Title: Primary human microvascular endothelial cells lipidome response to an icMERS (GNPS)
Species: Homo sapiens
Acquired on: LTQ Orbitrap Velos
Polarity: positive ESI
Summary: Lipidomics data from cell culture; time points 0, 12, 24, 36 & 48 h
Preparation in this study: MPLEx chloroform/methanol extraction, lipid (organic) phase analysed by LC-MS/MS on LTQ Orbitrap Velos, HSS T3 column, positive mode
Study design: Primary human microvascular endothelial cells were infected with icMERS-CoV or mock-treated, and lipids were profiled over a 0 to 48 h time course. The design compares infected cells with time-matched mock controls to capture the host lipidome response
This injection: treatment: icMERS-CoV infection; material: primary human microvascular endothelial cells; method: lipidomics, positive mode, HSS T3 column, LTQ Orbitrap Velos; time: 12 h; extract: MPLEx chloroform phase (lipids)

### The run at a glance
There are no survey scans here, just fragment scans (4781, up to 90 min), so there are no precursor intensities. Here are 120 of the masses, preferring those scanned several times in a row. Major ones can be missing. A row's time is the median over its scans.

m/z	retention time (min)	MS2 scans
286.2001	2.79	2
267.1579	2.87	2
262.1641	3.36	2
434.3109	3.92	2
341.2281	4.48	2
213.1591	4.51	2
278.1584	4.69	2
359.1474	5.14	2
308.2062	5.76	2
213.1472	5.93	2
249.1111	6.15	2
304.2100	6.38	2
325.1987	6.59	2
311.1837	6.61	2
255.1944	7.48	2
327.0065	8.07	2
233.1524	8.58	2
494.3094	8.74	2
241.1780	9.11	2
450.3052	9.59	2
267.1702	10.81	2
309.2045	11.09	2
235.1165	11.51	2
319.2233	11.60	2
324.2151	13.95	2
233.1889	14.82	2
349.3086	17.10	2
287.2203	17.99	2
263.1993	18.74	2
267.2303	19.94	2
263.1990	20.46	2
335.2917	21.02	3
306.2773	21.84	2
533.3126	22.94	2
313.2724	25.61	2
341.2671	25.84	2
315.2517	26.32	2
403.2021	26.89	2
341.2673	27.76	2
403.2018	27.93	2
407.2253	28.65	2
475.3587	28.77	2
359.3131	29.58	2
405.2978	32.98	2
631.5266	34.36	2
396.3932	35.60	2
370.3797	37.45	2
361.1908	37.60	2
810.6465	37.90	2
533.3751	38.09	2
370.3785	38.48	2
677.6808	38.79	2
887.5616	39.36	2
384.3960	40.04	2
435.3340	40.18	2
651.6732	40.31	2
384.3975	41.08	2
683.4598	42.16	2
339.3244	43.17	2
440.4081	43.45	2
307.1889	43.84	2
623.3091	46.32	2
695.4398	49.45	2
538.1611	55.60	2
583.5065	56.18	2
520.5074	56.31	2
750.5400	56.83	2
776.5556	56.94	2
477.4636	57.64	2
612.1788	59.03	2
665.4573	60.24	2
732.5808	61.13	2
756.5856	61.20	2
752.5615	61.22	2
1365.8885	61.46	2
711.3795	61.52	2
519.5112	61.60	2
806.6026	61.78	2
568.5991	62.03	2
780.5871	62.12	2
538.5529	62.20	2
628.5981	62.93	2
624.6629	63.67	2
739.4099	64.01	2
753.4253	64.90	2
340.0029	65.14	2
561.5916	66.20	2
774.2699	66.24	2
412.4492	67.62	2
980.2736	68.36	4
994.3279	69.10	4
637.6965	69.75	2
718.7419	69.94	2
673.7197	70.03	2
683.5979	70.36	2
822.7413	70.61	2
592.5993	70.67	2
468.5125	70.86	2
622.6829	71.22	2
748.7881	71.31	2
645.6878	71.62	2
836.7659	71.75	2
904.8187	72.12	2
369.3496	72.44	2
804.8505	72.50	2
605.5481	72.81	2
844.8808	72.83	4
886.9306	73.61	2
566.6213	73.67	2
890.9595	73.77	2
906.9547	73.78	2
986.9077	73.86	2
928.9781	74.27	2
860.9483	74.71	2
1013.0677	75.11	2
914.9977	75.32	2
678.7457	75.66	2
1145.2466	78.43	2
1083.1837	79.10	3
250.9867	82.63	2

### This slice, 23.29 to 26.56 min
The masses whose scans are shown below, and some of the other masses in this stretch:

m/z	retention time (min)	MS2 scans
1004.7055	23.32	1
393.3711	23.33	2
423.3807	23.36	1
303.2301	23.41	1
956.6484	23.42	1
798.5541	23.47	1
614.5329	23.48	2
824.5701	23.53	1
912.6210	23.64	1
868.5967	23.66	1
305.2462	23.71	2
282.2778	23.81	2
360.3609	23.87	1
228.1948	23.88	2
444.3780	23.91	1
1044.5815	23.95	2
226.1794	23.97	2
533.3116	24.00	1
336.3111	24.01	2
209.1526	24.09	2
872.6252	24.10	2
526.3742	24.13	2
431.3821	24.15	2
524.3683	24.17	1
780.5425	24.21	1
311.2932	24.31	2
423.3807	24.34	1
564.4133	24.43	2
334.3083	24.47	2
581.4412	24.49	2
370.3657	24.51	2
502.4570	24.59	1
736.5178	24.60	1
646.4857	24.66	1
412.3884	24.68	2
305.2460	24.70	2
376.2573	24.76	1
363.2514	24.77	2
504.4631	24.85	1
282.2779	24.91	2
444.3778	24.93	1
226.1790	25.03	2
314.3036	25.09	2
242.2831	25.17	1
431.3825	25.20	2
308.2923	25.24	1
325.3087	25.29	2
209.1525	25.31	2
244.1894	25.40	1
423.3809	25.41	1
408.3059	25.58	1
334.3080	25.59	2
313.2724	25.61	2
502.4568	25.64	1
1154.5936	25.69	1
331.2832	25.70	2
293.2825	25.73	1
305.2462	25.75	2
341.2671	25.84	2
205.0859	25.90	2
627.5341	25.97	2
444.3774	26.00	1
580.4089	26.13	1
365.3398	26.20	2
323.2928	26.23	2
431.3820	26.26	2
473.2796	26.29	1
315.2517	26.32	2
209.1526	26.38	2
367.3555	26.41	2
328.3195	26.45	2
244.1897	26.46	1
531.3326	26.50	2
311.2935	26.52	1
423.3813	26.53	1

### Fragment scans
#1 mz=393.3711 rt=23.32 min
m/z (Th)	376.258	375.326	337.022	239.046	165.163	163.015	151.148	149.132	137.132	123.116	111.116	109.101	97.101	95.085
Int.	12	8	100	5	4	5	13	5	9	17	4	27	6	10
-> Ion formula probably C26H49O2+. A better scan would help confirm this.

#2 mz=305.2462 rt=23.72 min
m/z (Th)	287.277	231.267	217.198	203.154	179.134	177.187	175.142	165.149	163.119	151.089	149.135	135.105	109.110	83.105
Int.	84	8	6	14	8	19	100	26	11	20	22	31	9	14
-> Ion formula C20H33O2+; adduct and structure open. A better scan would help confirm this. Much of the strong signal is not assigned to this ion.

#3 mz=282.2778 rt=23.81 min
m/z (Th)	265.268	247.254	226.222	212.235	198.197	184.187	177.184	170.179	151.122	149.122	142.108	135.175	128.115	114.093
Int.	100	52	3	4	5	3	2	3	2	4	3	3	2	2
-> Ion formula C18H36NO+; adduct and structure open. A better scan would help confirm this. Much of the strong signal is not assigned to this ion.

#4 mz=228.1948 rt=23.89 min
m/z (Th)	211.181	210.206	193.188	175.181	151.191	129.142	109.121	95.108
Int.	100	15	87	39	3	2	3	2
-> Ion formula C13H26NO2+; adduct and structure open. A better scan would help confirm this. Much of the strong signal is not assigned to this ion.

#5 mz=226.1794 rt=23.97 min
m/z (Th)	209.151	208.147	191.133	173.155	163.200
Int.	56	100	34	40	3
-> Ion formula C13H24NO2+; adduct and structure open. A better scan would help confirm this.

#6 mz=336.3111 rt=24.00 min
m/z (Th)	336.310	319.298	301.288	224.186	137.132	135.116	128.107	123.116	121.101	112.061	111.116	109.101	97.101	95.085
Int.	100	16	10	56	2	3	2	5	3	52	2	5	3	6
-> Tentatively CC(C)(C)CC(C)(C)Nc1ncnc(NC(C)(C)CC(C)(C)C)n1 (C19H37N5, [M+H]+). Estimated probability 0.52. Class: Triazines.
Candidates for C19H37N5 [M+H]+, with the chance of each:
CC(C)(C)CC(C)(C)Nc1ncnc(NC(C)(C)CC(C)(C)C)n1, p=0.52
2-N,4-N-bis(2-ethylhexyl)-1,3,5-triazine-2,4-diamine, CCCCC(CC)CNc1ncnc(NCC(CC)CCCC)n1, p=0.06
CCC(C)(C)C(C)(C)Nc1ncnc(NC(C)(C)C(C)(C)CC)n1, p=0.04
not listed, p=0.38
Peaks:
95.085 C7H11+
97.101 C7H13+
109.101 C8H13+
111.116 C8H15+
121.101 C9H13+
123.116 C9H15+
135.116 C10H15+
224.186 C11H22N5+ (loss of C8H16)
336.310 C19H38N5+ precursor

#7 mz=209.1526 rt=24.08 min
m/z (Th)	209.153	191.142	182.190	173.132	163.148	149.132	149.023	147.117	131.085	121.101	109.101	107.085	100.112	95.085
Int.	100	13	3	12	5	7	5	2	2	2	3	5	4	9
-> Ion C13H21O2+, likely [M+H]+ of C13H20O2; structure open. Estimated probability 0.75.
Peaks:
95.085 C7H11+ (loss of C6H10O2)
107.085 C8H11+ (loss of C5H10O2)
109.101 C8H13+ (loss of C5H8O2)
121.101 C9H13+ (loss of C4H8O2)
131.085 C10H11+
147.117 C11H15+ (loss of C2H6O2)
149.132 C11H17+ (loss of C2H4O2)
163.148 C12H19+ (loss of CH2O2)
173.132 C13H17+ (loss of 2 H2O)
191.142 C13H19O+ (loss of H2O)
209.153 C13H21O2+ precursor

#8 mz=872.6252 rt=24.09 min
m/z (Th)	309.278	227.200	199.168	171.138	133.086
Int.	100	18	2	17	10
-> Ion C44H90NO15+, likely [M+NH4]+ of C44H86O15; structure open. Estimated probability 0.78.
Candidates for C44H86O15 [M+NH4]+, with the chance of each:
CCCCCCCCC=CCCCCCCCC(=O)OCCOCCOCCOCCOCCOCCOCCOCCOCCOCCOCCOCCOCCO (in silico), p=0.16
not listed, p=0.84
Peaks:
133.086 C6H13O3+
171.138 C10H19O2+
227.200 C14H27O2+
309.278 C20H37O2+

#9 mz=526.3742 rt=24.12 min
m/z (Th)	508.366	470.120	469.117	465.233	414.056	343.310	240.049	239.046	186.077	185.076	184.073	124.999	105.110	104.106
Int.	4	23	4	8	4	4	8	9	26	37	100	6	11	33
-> Ion formula probably C26H55NO7P+. What was isolated is the M+2 isotope of that ion. Estimated probability 0.62.

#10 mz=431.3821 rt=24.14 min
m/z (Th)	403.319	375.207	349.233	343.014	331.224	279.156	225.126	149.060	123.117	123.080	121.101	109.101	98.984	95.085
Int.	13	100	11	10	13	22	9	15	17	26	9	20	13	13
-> Low-mass fragments fit 123.117 C9H15+, 123.080 C8H11O+, 121.101 C9H13+, 109.101 C8H13+, 95.085 C7H11+.

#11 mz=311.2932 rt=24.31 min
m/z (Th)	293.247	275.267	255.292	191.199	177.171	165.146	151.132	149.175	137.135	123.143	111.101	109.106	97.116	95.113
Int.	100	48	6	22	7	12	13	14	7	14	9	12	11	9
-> Ion formula probably C20H39O2+. Much of the strong signal is not assigned to this ion.

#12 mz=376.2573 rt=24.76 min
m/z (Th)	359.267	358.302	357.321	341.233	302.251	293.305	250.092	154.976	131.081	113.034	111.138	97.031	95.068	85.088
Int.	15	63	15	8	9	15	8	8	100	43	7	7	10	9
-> Low-mass fragments fit 131.081 C5H11N2O2+, 113.034 C4H5N2O2+.

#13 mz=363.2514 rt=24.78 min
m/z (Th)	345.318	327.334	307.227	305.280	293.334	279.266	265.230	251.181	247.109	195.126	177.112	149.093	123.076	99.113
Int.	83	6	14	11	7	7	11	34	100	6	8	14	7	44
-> Ion formula probably C22H35O4+.

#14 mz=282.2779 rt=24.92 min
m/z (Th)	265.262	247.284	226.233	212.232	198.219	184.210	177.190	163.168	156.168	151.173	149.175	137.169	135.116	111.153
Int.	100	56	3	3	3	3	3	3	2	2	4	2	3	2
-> Ion formula C18H36NO+; adduct and structure open. A better scan would help confirm this. Much of the strong signal is not assigned to this ion.

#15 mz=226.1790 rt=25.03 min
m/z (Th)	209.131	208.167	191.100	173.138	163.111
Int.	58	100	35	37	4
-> Ion formula C13H24NO2+; adduct and structure open. A better scan would help confirm this. Much of the strong signal is not assigned to this ion.

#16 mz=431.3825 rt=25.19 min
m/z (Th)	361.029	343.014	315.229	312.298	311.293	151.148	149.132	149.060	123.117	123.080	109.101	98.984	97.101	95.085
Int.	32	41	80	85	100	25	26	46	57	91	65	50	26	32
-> Low-mass fragments fit 151.148 C11H19+, 149.132 C11H17+, 123.117 C9H15+, 123.080 C8H11O+, 109.101 C8H13+, 97.101 C7H13+, 95.085 C7H11+.

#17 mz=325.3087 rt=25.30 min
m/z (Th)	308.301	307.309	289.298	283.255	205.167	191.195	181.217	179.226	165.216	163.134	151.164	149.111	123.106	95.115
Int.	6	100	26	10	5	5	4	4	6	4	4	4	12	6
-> Ion formula C21H41O2+; adduct and structure open. A better scan would help confirm this. Much of the strong signal is not assigned to this ion.

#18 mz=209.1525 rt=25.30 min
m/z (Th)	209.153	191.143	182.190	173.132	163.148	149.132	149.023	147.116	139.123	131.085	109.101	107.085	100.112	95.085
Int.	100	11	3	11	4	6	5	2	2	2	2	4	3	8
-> Ion C13H21O2+, likely [M+H]+ of C13H20O2; structure open. Estimated probability 0.75.
Peaks:
95.085 C7H11+ (loss of C6H10O2)
107.085 C8H11+ (loss of C5H10O2)
109.101 C8H13+ (loss of C5H8O2)
131.085 C10H11+
147.116 C11H15+ (loss of C2H6O2)
149.132 C11H17+ (loss of C2H4O2)
163.148 C12H19+ (loss of CH2O2)
173.132 C13H17+ (loss of 2 H2O)
191.143 C13H19O+ (loss of H2O)
209.153 C13H21O2+ precursor

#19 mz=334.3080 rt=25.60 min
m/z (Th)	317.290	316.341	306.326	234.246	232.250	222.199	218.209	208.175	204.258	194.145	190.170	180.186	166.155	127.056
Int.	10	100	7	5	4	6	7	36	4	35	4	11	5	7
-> Ion formula C22H40NO+; adduct and structure open. A better scan would help confirm this. Much of the strong signal is not assigned to this ion.

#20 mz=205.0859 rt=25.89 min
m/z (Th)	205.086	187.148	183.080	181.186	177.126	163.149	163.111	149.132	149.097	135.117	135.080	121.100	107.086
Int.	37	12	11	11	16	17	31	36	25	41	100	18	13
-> Ion formula probably C12H13O3+. A better scan would help confirm this.

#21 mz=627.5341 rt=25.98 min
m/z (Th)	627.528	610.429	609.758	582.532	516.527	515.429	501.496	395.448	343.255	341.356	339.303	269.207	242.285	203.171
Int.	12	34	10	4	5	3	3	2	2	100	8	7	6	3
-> Ion formula C41H71O4+; adduct and structure open. A better scan would help confirm this. Much of the strong signal is not assigned to this ion.

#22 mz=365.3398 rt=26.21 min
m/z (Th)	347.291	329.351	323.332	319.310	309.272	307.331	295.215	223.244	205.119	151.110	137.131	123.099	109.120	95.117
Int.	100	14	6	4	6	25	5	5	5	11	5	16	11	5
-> Ion formula C24H45O2+; adduct and structure open. A better scan would help confirm this. Much of the strong signal is not assigned to this ion.

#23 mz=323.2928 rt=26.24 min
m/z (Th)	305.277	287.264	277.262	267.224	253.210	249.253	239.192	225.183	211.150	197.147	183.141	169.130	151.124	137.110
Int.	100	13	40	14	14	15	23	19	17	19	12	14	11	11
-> Ion formula probably C21H39O2+. Much of the strong signal is not assigned to this ion.

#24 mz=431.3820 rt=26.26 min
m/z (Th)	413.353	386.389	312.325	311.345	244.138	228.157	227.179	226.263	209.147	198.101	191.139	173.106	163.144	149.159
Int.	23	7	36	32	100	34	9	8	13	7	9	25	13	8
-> Low-mass fragments fit 173.106 C11H13N2+, 163.144 C7H19N2O2+.

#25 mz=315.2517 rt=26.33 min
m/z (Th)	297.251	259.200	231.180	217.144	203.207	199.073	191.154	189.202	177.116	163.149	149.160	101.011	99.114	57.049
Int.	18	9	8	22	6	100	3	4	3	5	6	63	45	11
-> Ion formula C18H35O4+; adduct and structure open. A better scan would help confirm this. Much of the strong signal is not assigned to this ion.

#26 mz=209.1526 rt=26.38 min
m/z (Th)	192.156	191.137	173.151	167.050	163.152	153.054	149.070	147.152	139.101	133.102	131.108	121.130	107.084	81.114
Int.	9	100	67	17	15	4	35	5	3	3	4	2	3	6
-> Ion formula probably C13H21O2+. Much of the strong signal is not assigned to this ion.

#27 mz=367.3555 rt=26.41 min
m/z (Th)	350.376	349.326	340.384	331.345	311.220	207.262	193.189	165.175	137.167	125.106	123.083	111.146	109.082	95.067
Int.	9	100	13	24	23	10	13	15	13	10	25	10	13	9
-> Ion formula probably C24H47O2+. Much of the strong signal is not assigned to this ion.

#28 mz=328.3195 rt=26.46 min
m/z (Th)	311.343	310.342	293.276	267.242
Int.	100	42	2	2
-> Ion formula C20H42NO2+; adduct and structure open. Much of the strong signal is not assigned to this ion.

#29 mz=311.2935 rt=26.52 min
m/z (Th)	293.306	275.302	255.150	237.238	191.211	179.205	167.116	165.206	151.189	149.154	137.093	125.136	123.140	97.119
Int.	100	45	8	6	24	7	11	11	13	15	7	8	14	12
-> Ion formula probably C20H39O2+. Much of the strong signal is not assigned to this ion.

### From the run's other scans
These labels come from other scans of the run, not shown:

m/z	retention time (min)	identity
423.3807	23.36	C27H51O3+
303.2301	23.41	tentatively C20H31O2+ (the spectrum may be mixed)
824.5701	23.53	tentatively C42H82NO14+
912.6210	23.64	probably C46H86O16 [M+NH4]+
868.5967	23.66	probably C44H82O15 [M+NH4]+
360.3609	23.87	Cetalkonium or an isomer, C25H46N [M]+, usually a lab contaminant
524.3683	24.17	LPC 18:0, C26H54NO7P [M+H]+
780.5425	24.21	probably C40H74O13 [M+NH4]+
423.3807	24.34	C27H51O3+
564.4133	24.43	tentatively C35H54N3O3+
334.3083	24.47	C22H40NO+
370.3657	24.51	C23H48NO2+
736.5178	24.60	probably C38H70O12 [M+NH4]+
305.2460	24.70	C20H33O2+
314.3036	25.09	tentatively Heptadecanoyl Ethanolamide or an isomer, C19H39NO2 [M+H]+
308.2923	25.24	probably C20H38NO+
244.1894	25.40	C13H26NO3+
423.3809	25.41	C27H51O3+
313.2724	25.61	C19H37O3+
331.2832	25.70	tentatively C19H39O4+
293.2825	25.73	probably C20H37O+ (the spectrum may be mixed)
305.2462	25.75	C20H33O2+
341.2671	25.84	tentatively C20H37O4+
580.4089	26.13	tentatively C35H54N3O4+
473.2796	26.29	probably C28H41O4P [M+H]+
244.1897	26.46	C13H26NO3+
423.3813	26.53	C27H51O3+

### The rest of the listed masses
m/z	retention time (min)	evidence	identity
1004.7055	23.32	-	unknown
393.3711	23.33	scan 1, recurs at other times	tentatively C26H49O2+ (perhaps background, or a peak's tail)
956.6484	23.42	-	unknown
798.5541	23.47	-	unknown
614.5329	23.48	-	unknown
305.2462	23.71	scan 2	probably C20H33O2+ (the spectrum may be mixed)
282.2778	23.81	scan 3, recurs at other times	probably C18H36NO+ (the spectrum may be mixed) (perhaps background, or a peak's tail)
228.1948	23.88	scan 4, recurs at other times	probably C13H26NO2+ (the spectrum may be mixed) (perhaps background, or a peak's tail)
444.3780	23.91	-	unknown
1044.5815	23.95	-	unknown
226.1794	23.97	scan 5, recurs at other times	probably C13H24NO2+ (perhaps background, or a peak's tail)
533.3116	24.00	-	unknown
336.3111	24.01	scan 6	tentatively CC(C)(C)CC(C)(C)Nc1ncnc(NC(C)(C)CC(C)(C)C)n1, C19H37N5 [M+H]+, usually a lab contaminant
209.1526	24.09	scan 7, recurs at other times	probably C13H20O2 [M+H]+ (perhaps background, or a peak's tail)
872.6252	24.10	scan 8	probably C44H86O15 [M+NH4]+
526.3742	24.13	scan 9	perhaps an isotope peak of C26H55NO7P+
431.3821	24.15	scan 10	unknown
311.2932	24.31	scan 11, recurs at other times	tentatively C20H39O2+ (the spectrum may be mixed) (perhaps background, or a peak's tail)
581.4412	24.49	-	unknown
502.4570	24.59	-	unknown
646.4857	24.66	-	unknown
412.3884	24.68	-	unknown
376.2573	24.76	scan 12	unknown
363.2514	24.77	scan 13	tentatively C22H35O4+
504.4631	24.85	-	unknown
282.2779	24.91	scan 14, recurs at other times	probably C18H36NO+ (the spectrum may be mixed) (perhaps background, or a peak's tail)
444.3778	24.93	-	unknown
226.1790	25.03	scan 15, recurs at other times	probably C13H24NO2+ (the spectrum may be mixed) (perhaps background, or a peak's tail)
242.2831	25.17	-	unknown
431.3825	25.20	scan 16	unknown
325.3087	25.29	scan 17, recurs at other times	probably C21H41O2+ (the spectrum may be mixed) (perhaps background, or a peak's tail)
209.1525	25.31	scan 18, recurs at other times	probably C13H20O2 [M+H]+ (perhaps background, or a peak's tail)
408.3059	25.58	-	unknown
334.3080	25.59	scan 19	probably C22H40NO+ (the spectrum may be mixed)
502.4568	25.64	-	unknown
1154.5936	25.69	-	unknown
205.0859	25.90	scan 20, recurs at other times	tentatively C12H13O3+ (perhaps background, or a peak's tail)
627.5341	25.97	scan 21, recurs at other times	probably C41H71O4+ (the spectrum may be mixed) (perhaps background, or a peak's tail)
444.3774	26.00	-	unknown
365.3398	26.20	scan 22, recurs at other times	probably C24H45O2+ (the spectrum may be mixed) (perhaps background, or a peak's tail)
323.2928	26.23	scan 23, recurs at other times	tentatively C21H39O2+ (the spectrum may be mixed) (perhaps background, or a peak's tail)
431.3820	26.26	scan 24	unknown
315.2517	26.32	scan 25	probably C18H35O4+ (the spectrum may be mixed)
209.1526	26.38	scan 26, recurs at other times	tentatively C13H21O2+ (the spectrum may be mixed) (perhaps background, or a peak's tail)
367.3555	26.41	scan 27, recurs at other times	tentatively C24H47O2+ (the spectrum may be mixed) (perhaps background, or a peak's tail)
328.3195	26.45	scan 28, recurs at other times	probably C20H42NO2+ (the spectrum may be mixed) (perhaps background, or a peak's tail)
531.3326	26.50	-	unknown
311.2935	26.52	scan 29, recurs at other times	tentatively C20H39O2+ (the spectrum may be mixed) (perhaps background, or a peak's tail)